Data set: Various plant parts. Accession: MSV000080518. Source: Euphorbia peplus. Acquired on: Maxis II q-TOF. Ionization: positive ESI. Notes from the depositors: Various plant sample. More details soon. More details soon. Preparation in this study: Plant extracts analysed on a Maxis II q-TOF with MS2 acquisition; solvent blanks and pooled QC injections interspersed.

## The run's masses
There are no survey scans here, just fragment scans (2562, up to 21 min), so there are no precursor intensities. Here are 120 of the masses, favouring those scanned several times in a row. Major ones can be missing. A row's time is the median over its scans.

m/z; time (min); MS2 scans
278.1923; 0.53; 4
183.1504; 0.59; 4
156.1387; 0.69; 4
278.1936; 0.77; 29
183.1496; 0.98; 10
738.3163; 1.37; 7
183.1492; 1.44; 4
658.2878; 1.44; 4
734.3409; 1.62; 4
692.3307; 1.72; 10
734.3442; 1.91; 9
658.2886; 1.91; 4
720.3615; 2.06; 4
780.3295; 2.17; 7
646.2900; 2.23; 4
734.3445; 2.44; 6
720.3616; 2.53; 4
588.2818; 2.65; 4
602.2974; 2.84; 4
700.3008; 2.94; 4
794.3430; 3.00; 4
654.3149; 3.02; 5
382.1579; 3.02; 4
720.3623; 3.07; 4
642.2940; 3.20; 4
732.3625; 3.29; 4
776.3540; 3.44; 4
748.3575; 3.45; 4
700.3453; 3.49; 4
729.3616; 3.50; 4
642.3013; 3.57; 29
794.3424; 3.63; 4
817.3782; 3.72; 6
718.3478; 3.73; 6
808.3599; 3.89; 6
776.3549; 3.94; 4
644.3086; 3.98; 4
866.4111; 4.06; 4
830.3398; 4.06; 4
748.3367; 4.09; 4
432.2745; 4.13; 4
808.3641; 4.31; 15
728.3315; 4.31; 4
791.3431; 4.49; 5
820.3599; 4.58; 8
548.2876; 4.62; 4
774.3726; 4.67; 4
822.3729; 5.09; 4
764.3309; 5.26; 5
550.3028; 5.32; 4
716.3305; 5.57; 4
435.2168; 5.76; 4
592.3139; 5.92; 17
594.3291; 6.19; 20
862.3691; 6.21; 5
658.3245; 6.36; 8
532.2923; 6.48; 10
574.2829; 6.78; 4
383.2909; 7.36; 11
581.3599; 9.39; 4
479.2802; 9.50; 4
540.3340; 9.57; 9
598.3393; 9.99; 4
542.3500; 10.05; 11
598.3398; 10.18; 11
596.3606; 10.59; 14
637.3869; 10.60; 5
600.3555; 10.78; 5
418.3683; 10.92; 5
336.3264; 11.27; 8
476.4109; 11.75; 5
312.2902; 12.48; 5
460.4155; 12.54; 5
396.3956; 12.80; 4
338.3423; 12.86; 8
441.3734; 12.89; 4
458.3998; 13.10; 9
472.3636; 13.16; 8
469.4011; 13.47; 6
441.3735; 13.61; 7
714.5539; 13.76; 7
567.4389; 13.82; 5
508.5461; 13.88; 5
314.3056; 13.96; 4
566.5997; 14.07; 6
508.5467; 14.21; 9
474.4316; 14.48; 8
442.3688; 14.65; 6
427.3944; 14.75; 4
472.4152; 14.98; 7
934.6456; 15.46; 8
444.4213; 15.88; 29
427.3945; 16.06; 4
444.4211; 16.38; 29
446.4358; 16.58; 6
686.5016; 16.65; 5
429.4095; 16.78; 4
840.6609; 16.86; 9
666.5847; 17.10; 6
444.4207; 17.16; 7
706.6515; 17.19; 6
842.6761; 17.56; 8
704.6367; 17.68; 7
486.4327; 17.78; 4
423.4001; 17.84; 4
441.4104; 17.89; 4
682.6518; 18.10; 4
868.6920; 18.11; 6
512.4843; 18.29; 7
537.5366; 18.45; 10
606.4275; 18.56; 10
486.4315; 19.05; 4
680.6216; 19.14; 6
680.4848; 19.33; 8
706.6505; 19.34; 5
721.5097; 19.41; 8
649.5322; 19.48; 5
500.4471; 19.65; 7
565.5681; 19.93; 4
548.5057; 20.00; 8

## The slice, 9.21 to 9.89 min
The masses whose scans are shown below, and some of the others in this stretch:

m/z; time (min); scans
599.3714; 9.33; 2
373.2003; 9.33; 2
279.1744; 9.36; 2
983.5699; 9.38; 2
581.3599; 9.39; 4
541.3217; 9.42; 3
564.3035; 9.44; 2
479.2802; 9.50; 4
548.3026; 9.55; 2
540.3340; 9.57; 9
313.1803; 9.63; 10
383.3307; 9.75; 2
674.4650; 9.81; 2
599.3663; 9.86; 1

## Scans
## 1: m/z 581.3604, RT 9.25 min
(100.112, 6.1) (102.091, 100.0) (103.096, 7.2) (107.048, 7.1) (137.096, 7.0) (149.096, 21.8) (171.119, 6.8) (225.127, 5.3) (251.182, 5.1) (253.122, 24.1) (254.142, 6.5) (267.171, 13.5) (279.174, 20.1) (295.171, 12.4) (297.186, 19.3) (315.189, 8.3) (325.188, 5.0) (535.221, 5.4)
Composition C34H49N2O6+; not identified further. Another ion of the same compound would help confirm this.
Peak assignments:
- 315.189 C15H27N2O5+
- 297.186 C20H25O2+
- 295.171 C20H23O2+
- 279.174 C20H23O+
- 253.122 C17H17O2+
- 225.127 C16H17O+
- 149.096 C10H13O+
- 137.096 C9H13O+
- 107.048 C7H7O+
- 102.091 C5H12NO+
- 100.112 C6H14N+

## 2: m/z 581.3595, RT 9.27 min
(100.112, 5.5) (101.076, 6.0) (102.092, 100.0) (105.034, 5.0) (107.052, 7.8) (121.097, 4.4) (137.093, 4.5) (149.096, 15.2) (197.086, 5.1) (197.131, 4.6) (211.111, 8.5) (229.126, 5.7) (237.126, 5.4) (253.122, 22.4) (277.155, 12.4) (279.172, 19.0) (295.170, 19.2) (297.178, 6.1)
Composition C34H49N2O6+; not identified further. Another ion of the same compound would help confirm this.
Peak assignments:
- 297.178 C15H25N2O4+
- 295.170 C20H23O2+
- 253.122 C17H17O2+
- 237.126 C17H17O+
- 211.111 C15H15O+
- 197.131 C15H17+
- 149.096 C10H13O+
- 137.093 C4H13N2O3+
- 121.097 C4H13N2O2+
- 105.034 C7H5O+
- 102.092 C5H12NO+
- 100.112 C6H14N+

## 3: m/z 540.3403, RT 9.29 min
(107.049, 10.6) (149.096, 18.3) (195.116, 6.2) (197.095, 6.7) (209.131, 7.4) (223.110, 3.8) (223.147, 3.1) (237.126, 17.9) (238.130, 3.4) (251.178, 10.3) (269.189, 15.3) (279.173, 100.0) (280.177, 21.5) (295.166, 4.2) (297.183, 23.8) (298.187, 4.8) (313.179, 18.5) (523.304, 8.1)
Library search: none. Tentative formulas, best first: C25H50NO11+ 0.29.

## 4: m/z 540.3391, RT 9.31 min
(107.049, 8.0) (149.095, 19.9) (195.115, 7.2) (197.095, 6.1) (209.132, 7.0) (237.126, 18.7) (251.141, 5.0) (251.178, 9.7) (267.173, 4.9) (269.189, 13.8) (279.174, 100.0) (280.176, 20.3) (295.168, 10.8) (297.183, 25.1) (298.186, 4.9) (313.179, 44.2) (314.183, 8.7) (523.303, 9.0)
Likely formula C32H42O6 ([M+NH4]+, ion C32H46NO6+). Likely class: Prenol lipids.
Peak assignments:
- 523.303 C32H43O6+
- 313.179 C20H25O3+
- 297.183 C20H25O2+
- 295.168 C20H23O2+
- 279.174 C20H23O+
- 269.189 C19H25O+
- 267.173 C19H23O+
- 251.178 C19H23+
- 251.141 C18H19O+
- 237.126 C17H17O+
- 209.132 C16H17+
- 197.095 C14H13O+
- 195.115 C15H15+
- 149.095 C10H13O+
- 107.049 C7H7O+

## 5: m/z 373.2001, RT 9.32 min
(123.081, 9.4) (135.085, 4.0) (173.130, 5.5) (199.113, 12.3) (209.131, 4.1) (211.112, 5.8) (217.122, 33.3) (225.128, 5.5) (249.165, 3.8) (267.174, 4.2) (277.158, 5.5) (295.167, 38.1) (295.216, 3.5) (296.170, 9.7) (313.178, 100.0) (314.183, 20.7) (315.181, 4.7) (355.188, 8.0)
Likely formula C22H28O5 ([M+H]+, ion C22H29O5+).
Peak assignments:
- 355.188 C22H27O4+
- 313.178 C20H25O3+
- 295.167 C20H23O2+
- 277.158 C20H21O+
- 267.174 C19H23O+
- 225.128 C16H17O+
- 217.122 C14H17O2+
- 211.112 C15H15O+
- 209.131 C16H17+
- 199.113 C14H15O+
- 173.130 C13H17+
- 123.081 C8H11O+

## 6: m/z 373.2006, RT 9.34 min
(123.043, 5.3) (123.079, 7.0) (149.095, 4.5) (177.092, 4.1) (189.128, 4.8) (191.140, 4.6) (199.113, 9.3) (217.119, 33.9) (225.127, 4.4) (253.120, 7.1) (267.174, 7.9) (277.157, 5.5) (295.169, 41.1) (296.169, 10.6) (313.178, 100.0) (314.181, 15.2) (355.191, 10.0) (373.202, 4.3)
Likely formula C22H28O5 ([M+H]+, ion C22H29O5+).
Peak assignments:
- 373.202 C22H29O5+ (precursor)
- 355.191 C22H27O4+
- 313.178 C20H25O3+
- 295.169 C20H23O2+
- 277.157 C20H21O+
- 267.174 C19H23O+
- 253.120 C17H17O2+
- 225.127 C16H17O+
- 217.119 C14H17O2+
- 199.113 C14H15O+
- 189.128 C13H17O+
- 177.092 C11H13O2+
- 149.095 C10H13O+
- 123.079 C8H11O+
- 123.043 C7H7O2+

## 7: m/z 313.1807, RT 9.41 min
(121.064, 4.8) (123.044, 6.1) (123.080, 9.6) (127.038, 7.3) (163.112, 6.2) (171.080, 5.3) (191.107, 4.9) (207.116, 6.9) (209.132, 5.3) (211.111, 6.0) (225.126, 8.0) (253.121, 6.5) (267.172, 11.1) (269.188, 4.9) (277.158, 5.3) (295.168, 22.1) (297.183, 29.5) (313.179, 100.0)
Ion formula probably C20H25O3+. This scan alone may not settle the call.
Peak assignments:
- 313.179 C20H25O3+ (precursor)
- 295.168 C20H23O2+
- 277.158 C20H21O+
- 269.188 C19H25O+
- 267.172 C19H23O+
- 253.121 C17H17O2+
- 225.126 C16H17O+
- 211.111 C15H15O+
- 209.132 C16H17+
- 207.116 C16H15+
- 191.107 C12H15O2+
- 171.080 C12H11O+
- 163.112 C11H15O+
- 127.038 C6H7O3+
- 123.080 C8H11O+
- 123.044 C7H7O2+
- 121.064 C8H9O+

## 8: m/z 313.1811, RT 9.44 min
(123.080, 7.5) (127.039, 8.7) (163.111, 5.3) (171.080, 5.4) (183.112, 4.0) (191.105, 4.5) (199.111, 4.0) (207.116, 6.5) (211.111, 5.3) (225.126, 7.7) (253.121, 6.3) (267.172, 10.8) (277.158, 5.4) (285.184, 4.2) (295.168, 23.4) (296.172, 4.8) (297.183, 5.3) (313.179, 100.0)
Ion formula probably C20H25O3+.
Peak assignments:
- 313.179 C20H25O3+ (precursor)
- 295.168 C20H23O2+
- 285.184 C19H25O2+
- 277.158 C20H21O+
- 267.172 C19H23O+
- 253.121 C17H17O2+
- 225.126 C16H17O+
- 211.111 C15H15O+
- 207.116 C16H15+
- 199.111 C14H15O+
- 191.105 C12H15O2+
- 171.080 C12H11O+
- 163.111 C11H15O+
- 127.039 C6H7O3+
- 123.080 C8H11O+

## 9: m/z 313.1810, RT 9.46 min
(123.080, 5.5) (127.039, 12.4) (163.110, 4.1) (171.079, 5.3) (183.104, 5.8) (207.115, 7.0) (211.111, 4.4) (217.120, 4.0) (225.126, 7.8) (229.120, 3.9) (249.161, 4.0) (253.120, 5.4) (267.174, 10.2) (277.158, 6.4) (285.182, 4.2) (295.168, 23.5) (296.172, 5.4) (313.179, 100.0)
Ion formula probably C20H25O3+.
Peak assignments:
- 313.179 C20H25O3+ (precursor)
- 295.168 C20H23O2+
- 285.182 C19H25O2+
- 277.158 C20H21O+
- 267.174 C19H23O+
- 253.120 C17H17O2+
- 249.161 C19H21+
- 229.120 C15H17O2+
- 225.126 C16H17O+
- 217.120 C14H17O2+
- 211.111 C15H15O+
- 207.115 C16H15+
- 171.079 C12H11O+
- 163.110 C11H15O+
- 127.039 C6H7O3+
- 123.080 C8H11O+

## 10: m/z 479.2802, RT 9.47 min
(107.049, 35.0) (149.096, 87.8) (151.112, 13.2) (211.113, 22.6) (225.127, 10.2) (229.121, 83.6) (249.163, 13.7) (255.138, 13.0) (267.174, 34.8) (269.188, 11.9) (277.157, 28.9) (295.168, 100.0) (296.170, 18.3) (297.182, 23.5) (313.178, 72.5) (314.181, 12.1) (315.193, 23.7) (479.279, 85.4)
Ion formula probably C30H39O5+.
Peak assignments:
- 479.279 C30H39O5+ (precursor)
- 315.193 C20H27O3+
- 313.178 C20H25O3+
- 297.182 C20H25O2+
- 295.168 C20H23O2+
- 277.157 C20H21O+
- 269.188 C19H25O+
- 267.174 C19H23O+
- 255.138 C17H19O2+
- 249.163 C19H21+
- 229.121 C15H17O2+
- 225.127 C16H17O+
- 211.113 C15H15O+
- 151.112 C10H15O+
- 149.096 C10H13O+
- 107.049 C7H7O+

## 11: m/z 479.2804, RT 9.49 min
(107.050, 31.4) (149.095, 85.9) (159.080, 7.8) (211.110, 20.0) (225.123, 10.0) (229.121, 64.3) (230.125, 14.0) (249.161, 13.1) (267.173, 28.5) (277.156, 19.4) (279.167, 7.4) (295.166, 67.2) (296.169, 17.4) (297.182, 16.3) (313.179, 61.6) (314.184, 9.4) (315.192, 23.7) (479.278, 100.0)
Ion formula probably C30H39O5+.
Peak assignments:
- 479.278 C30H39O5+ (precursor)
- 315.192 C20H27O3+
- 313.179 C20H25O3+
- 297.182 C20H25O2+
- 295.166 C20H23O2+
- 277.156 C20H21O+
- 267.173 C19H23O+
- 249.161 C19H21+
- 229.121 C15H17O2+
- 211.110 C15H15O+
- 159.080 C11H11O+
- 149.095 C10H13O+
- 107.050 C7H7O+

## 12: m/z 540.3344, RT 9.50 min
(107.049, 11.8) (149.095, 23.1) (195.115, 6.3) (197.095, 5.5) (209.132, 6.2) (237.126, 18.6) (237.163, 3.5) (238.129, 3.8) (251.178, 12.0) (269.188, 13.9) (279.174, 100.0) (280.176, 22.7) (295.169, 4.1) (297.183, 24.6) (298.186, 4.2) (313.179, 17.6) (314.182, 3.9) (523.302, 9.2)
Likely formula C32H42O6 ([M+NH4]+, ion C32H46NO6+).
Peak assignments:
- 523.302 C32H43O6+
- 313.179 C20H25O3+
- 297.183 C20H25O2+
- 295.169 C20H23O2+
- 279.174 C20H23O+
- 269.188 C19H25O+
- 251.178 C19H23+
- 237.126 C17H17O+
- 209.132 C16H17+
- 197.095 C14H13O+
- 195.115 C15H15+
- 149.095 C10H13O+
- 107.049 C7H7O+

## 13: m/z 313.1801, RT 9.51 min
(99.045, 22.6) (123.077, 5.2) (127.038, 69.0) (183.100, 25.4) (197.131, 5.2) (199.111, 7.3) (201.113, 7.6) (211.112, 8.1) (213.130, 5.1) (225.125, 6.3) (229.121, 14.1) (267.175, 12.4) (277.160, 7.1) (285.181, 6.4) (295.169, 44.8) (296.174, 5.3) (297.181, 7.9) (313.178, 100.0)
Ion formula probably C20H25O3+. This scan alone may not settle the call.
Peak assignments:
- 313.178 C20H25O3+ (precursor)
- 295.169 C20H23O2+
- 277.160 C20H21O+
- 267.175 C19H23O+
- 229.121 C15H17O2+
- 225.125 C16H17O+
- 211.112 C15H15O+
- 199.111 C14H15O+
- 197.131 C15H17+
- 183.100 C10H15O3+
- 127.038 C6H7O3+
- 99.045 C5H7O2+

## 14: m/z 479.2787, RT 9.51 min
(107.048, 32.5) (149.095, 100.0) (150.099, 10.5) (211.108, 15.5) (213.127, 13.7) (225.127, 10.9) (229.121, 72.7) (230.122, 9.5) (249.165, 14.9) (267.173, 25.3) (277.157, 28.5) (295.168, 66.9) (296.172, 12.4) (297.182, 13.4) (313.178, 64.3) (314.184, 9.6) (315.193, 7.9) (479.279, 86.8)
Ion formula probably C30H39O5+.
Peak assignments:
- 479.279 C30H39O5+ (precursor)
- 315.193 C20H27O3+
- 313.178 C20H25O3+
- 297.182 C20H25O2+
- 295.168 C20H23O2+
- 277.157 C20H21O+
- 267.173 C19H23O+
- 249.165 C19H21+
- 229.121 C15H17O2+
- 225.127 C16H17O+
- 213.127 C15H17O+
- 149.095 C10H13O+
- 107.048 C7H7O+

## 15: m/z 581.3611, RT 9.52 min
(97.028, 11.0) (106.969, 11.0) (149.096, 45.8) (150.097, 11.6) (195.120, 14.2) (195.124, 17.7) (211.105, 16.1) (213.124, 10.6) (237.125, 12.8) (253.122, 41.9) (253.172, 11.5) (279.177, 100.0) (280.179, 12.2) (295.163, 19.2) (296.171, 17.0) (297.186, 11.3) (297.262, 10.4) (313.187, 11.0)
Ion formula probably C34H49N2O6+. Another ion of the same compound would help confirm this.
Peak assignments:
- 297.186 C20H25O2+
- 295.163 C15H23N2O4+
- 279.177 C13H27O6+
- 253.172 C10H25N2O5+
- 253.122 C17H17O2+
- 195.120 C8H19O5+
- 149.096 C10H13O+
- 97.028 C5H5O2+

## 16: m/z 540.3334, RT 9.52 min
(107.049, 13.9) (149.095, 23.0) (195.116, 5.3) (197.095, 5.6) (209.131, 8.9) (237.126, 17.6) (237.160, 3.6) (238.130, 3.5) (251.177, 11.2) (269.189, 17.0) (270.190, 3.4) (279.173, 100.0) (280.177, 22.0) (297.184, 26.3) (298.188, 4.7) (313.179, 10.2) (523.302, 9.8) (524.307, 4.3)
Likely formula C32H42O6 ([M+NH4]+, ion C32H46NO6+).
Peak assignments:
- 523.302 C32H43O6+
- 313.179 C20H25O3+
- 297.184 C20H25O2+
- 279.173 C20H23O+
- 269.189 C19H25O+
- 251.177 C19H23+
- 237.126 C17H17O+
- 209.131 C16H17+
- 197.095 C14H13O+
- 195.116 C15H15+
- 149.095 C10H13O+
- 107.049 C7H7O+

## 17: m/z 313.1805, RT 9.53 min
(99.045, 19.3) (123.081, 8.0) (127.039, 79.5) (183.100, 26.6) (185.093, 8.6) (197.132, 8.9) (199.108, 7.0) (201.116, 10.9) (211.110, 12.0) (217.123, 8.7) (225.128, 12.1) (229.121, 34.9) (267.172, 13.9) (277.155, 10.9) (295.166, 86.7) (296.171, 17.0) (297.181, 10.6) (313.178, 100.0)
Composition C20H25O3+; not identified further.
Peak assignments:
- 313.178 C20H25O3+ (precursor)
- 295.166 C20H23O2+
- 277.155 C20H21O+
- 267.172 C19H23O+
- 229.121 C15H17O2+
- 225.128 C16H17O+
- 217.123 C14H17O2+
- 211.110 C15H15O+
- 197.132 C15H17+
- 183.100 C10H15O3+
- 127.039 C6H7O3+
- 123.081 C8H11O+
- 99.045 C5H7O2+

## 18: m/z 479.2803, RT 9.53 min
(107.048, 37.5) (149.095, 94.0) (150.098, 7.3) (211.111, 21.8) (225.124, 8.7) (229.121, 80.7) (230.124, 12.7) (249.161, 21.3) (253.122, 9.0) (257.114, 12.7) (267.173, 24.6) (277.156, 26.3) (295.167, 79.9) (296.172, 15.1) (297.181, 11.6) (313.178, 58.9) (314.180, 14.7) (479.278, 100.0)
Ion formula probably C30H39O5+.
Peak assignments:
- 479.278 C30H39O5+ (precursor)
- 313.178 C20H25O3+
- 297.181 C20H25O2+
- 295.167 C20H23O2+
- 277.156 C20H21O+
- 267.173 C19H23O+
- 257.114 C16H17O3+
- 253.122 C17H17O2+
- 249.161 C19H21+
- 229.121 C15H17O2+
- 211.111 C15H15O+
- 149.095 C10H13O+
- 107.048 C7H7O+

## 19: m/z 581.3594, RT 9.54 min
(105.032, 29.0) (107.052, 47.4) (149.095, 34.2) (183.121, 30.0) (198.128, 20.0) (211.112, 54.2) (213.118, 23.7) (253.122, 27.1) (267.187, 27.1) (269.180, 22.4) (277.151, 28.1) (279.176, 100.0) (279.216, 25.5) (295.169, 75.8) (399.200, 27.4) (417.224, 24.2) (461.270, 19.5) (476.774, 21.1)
Composition C34H49N2O6+; not identified further. Another ion of the same compound would help confirm this.
Peak assignments:
- 461.270 C30H37O4+
- 417.224 C24H33O6+
- 295.169 C20H23O2+
- 279.216 C14H31O5+
- 267.187 C18H23N2+
- 253.122 C17H17O2+
- 211.112 C15H15O+
- 198.128 C14H16N+
- 149.095 C10H13O+
- 105.032 C7H5O+

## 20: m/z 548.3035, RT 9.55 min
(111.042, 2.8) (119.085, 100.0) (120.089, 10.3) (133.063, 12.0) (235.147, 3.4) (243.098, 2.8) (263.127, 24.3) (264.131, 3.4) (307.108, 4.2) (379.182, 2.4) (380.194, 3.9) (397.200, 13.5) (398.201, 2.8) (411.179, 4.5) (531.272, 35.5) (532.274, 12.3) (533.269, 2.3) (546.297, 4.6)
Likely formula C33H38O6 ([M+NH4]+, ion C33H42NO6+). This scan alone may not settle the call.
Peak assignments:
- 531.272 C33H39O6+
- 411.179 C24H27O6+
- 397.200 C24H29O5+
- 263.127 C15H19O4+
- 133.063 C9H9O+
- 119.085 C9H11+

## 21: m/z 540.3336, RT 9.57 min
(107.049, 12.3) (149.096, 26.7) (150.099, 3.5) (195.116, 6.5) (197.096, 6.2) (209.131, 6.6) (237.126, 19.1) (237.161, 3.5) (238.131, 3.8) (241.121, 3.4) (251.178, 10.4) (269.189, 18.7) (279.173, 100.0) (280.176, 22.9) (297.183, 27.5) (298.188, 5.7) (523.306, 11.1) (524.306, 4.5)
Likely formula C32H42O6 ([M+NH4]+, ion C32H46NO6+).
Peak assignments:
- 523.306 C32H43O6+
- 297.183 C20H25O2+
- 279.173 C20H23O+
- 269.189 C19H25O+
- 251.178 C19H23+
- 237.126 C17H17O+
- 209.131 C16H17+
- 197.096 C14H13O+
- 195.116 C15H15+
- 149.096 C10H13O+
- 107.049 C7H7O+

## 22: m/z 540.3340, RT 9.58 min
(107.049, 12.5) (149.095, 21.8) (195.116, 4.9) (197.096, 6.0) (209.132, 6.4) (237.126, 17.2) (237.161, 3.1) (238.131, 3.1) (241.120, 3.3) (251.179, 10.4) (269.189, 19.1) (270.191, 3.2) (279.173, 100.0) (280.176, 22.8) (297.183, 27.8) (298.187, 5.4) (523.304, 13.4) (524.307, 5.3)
Likely formula C32H42O6 ([M+NH4]+, ion C32H46NO6+). Likely class: Prenol lipids.
Peak assignments:
- 523.304 C32H43O6+
- 297.183 C20H25O2+
- 279.173 C20H23O+
- 269.189 C19H25O+
- 251.179 C19H23+
- 237.126 C17H17O+
- 209.132 C16H17+
- 197.096 C14H13O+
- 195.116 C15H15+
- 149.095 C10H13O+
- 107.049 C7H7O+

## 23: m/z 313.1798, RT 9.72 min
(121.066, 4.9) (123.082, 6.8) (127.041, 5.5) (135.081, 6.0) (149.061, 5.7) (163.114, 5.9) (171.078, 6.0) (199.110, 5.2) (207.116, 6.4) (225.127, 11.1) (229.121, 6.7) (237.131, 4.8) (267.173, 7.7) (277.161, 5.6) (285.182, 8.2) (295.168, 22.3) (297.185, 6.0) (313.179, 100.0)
Likely formula C20H24O3 ([M+H]+, ion C20H25O3+).
Peak assignments:
- 313.179 C20H25O3+ (precursor)
- 295.168 C20H23O2+
- 285.182 C19H25O2+
- 277.161 C20H21O+
- 267.173 C19H23O+
- 229.121 C15H17O2+
- 225.127 C16H17O+
- 207.116 C16H15+
- 199.110 C14H15O+
- 171.078 C12H11O+
- 135.081 C9H11O+
- 121.066 C8H9O+

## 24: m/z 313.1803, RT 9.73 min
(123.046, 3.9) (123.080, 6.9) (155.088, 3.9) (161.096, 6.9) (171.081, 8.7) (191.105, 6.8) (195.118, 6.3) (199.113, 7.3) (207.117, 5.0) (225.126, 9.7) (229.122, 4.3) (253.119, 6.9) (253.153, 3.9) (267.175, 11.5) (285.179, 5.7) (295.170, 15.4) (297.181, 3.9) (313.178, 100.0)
Composition C20H25O3+; not identified further. This scan alone may not settle the call.
Peak assignments:
- 313.178 C20H25O3+ (precursor)
- 295.170 C20H23O2+
- 267.175 C19H23O+
- 253.119 C17H17O2+
- 229.122 C15H17O2+
- 225.126 C16H17O+
- 207.117 C16H15+
- 199.113 C14H15O+
- 195.118 C15H15+
- 191.105 C12H15O2+
- 171.081 C12H11O+
- 161.096 C11H13O+
- 123.080 C8H11O+

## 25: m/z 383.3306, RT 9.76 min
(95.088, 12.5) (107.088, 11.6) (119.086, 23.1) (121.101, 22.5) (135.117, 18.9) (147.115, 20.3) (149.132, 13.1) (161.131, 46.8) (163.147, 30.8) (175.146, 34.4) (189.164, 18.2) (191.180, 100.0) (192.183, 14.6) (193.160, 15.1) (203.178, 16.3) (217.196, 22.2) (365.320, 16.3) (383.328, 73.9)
Composition C27H43O+; not identified further.
Peak assignments:
- 365.320 C27H41+
- 217.196 C16H25+
- 203.178 C15H23+
- 193.160 C13H21O+
- 191.180 C14H23+
- 189.164 C14H21+
- 175.146 C13H19+
- 163.147 C12H19+
- 161.131 C12H17+
- 149.132 C11H17+
- 147.115 C11H15+
- 135.117 C10H15+
- 121.101 C9H13+
- 119.086 C9H11+

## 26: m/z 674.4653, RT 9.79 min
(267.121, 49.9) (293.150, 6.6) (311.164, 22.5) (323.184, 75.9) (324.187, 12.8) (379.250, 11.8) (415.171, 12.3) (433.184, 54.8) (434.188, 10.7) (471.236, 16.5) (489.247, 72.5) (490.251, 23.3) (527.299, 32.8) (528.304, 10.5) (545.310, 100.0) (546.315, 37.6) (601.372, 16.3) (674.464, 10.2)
[M+NH4]+ of C39H60O8; a weak lead is CC(C)(C)c1cc(CCC(=O)OCC(CO)(CO)COC(=O)CCc2cc(C(C)(C)C)c(O)c(C(C)(C)C)c2)cc(C(C)(C)C)c1O or something close to it.
Peak assignments:
- 674.464 C39H64NO8+ (precursor)
- 601.372 C35H53O8+
- 545.310 C31H45O8+
- 489.247 C27H37O8+
- 433.184 C23H29O8+
- 323.184 C18H27O5+
- 311.164 C20H23O3+
- 293.150 C20H21O2+
- 267.121 C14H19O5+
Chance of each structure for C39H60O8 [M+NH4]+:
- 42% CC(C)(C)c1cc(CCC(=O)OCC(CO)(CO)COC(=O)CCc2cc(C(C)(C)C)c(O)c(C(C)(C)C)c2)cc(C(C)(C)C)c1O
- 58% not listed

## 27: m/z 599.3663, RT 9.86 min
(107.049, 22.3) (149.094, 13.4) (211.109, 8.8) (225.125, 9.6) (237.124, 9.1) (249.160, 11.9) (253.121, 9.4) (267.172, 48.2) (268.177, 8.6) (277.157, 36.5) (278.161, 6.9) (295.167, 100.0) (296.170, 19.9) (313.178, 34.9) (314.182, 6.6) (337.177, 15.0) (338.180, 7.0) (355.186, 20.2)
Ion formula probably C34H51N2O7+. Another ion of the same compound would help confirm this.
Peak assignments:
- 253.121 C17H17O2+
- 249.160 C14H21N2O2+
- 237.124 C12H17N2O3+
- 149.094 C10H13O+
- 107.049 C7H7O+

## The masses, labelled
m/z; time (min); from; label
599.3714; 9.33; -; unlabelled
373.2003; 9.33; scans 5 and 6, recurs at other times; probably C22H28O5 [M+H]+ (perhaps background, or a peak's tail)
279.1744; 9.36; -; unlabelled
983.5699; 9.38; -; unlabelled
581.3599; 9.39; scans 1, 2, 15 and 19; probably C34H49N2O6+
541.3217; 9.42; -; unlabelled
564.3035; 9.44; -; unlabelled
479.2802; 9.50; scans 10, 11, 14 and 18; tentatively C30H39O5+
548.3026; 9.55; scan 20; probably C33H38O6 [M+NH4]+
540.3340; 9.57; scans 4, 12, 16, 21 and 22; probably C32H42O6 [M+NH4]+
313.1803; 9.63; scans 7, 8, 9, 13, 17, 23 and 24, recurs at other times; probably C20H24O3 [M+H]+ (perhaps background, or a peak's tail)
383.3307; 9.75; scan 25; C27H43O+
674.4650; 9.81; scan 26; tentatively CC(C)(C)c1cc(CCC(=O)OCC(CO)(CO)COC(=O)CCc2cc(C(C)(C)C)c(O)c(C(C)(C)C)c2)cc(C(C)(C)C)c1O or an isomer, C39H60O8 [M+NH4]+, usually a lab contaminant
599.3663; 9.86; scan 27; tentatively C34H51N2O7+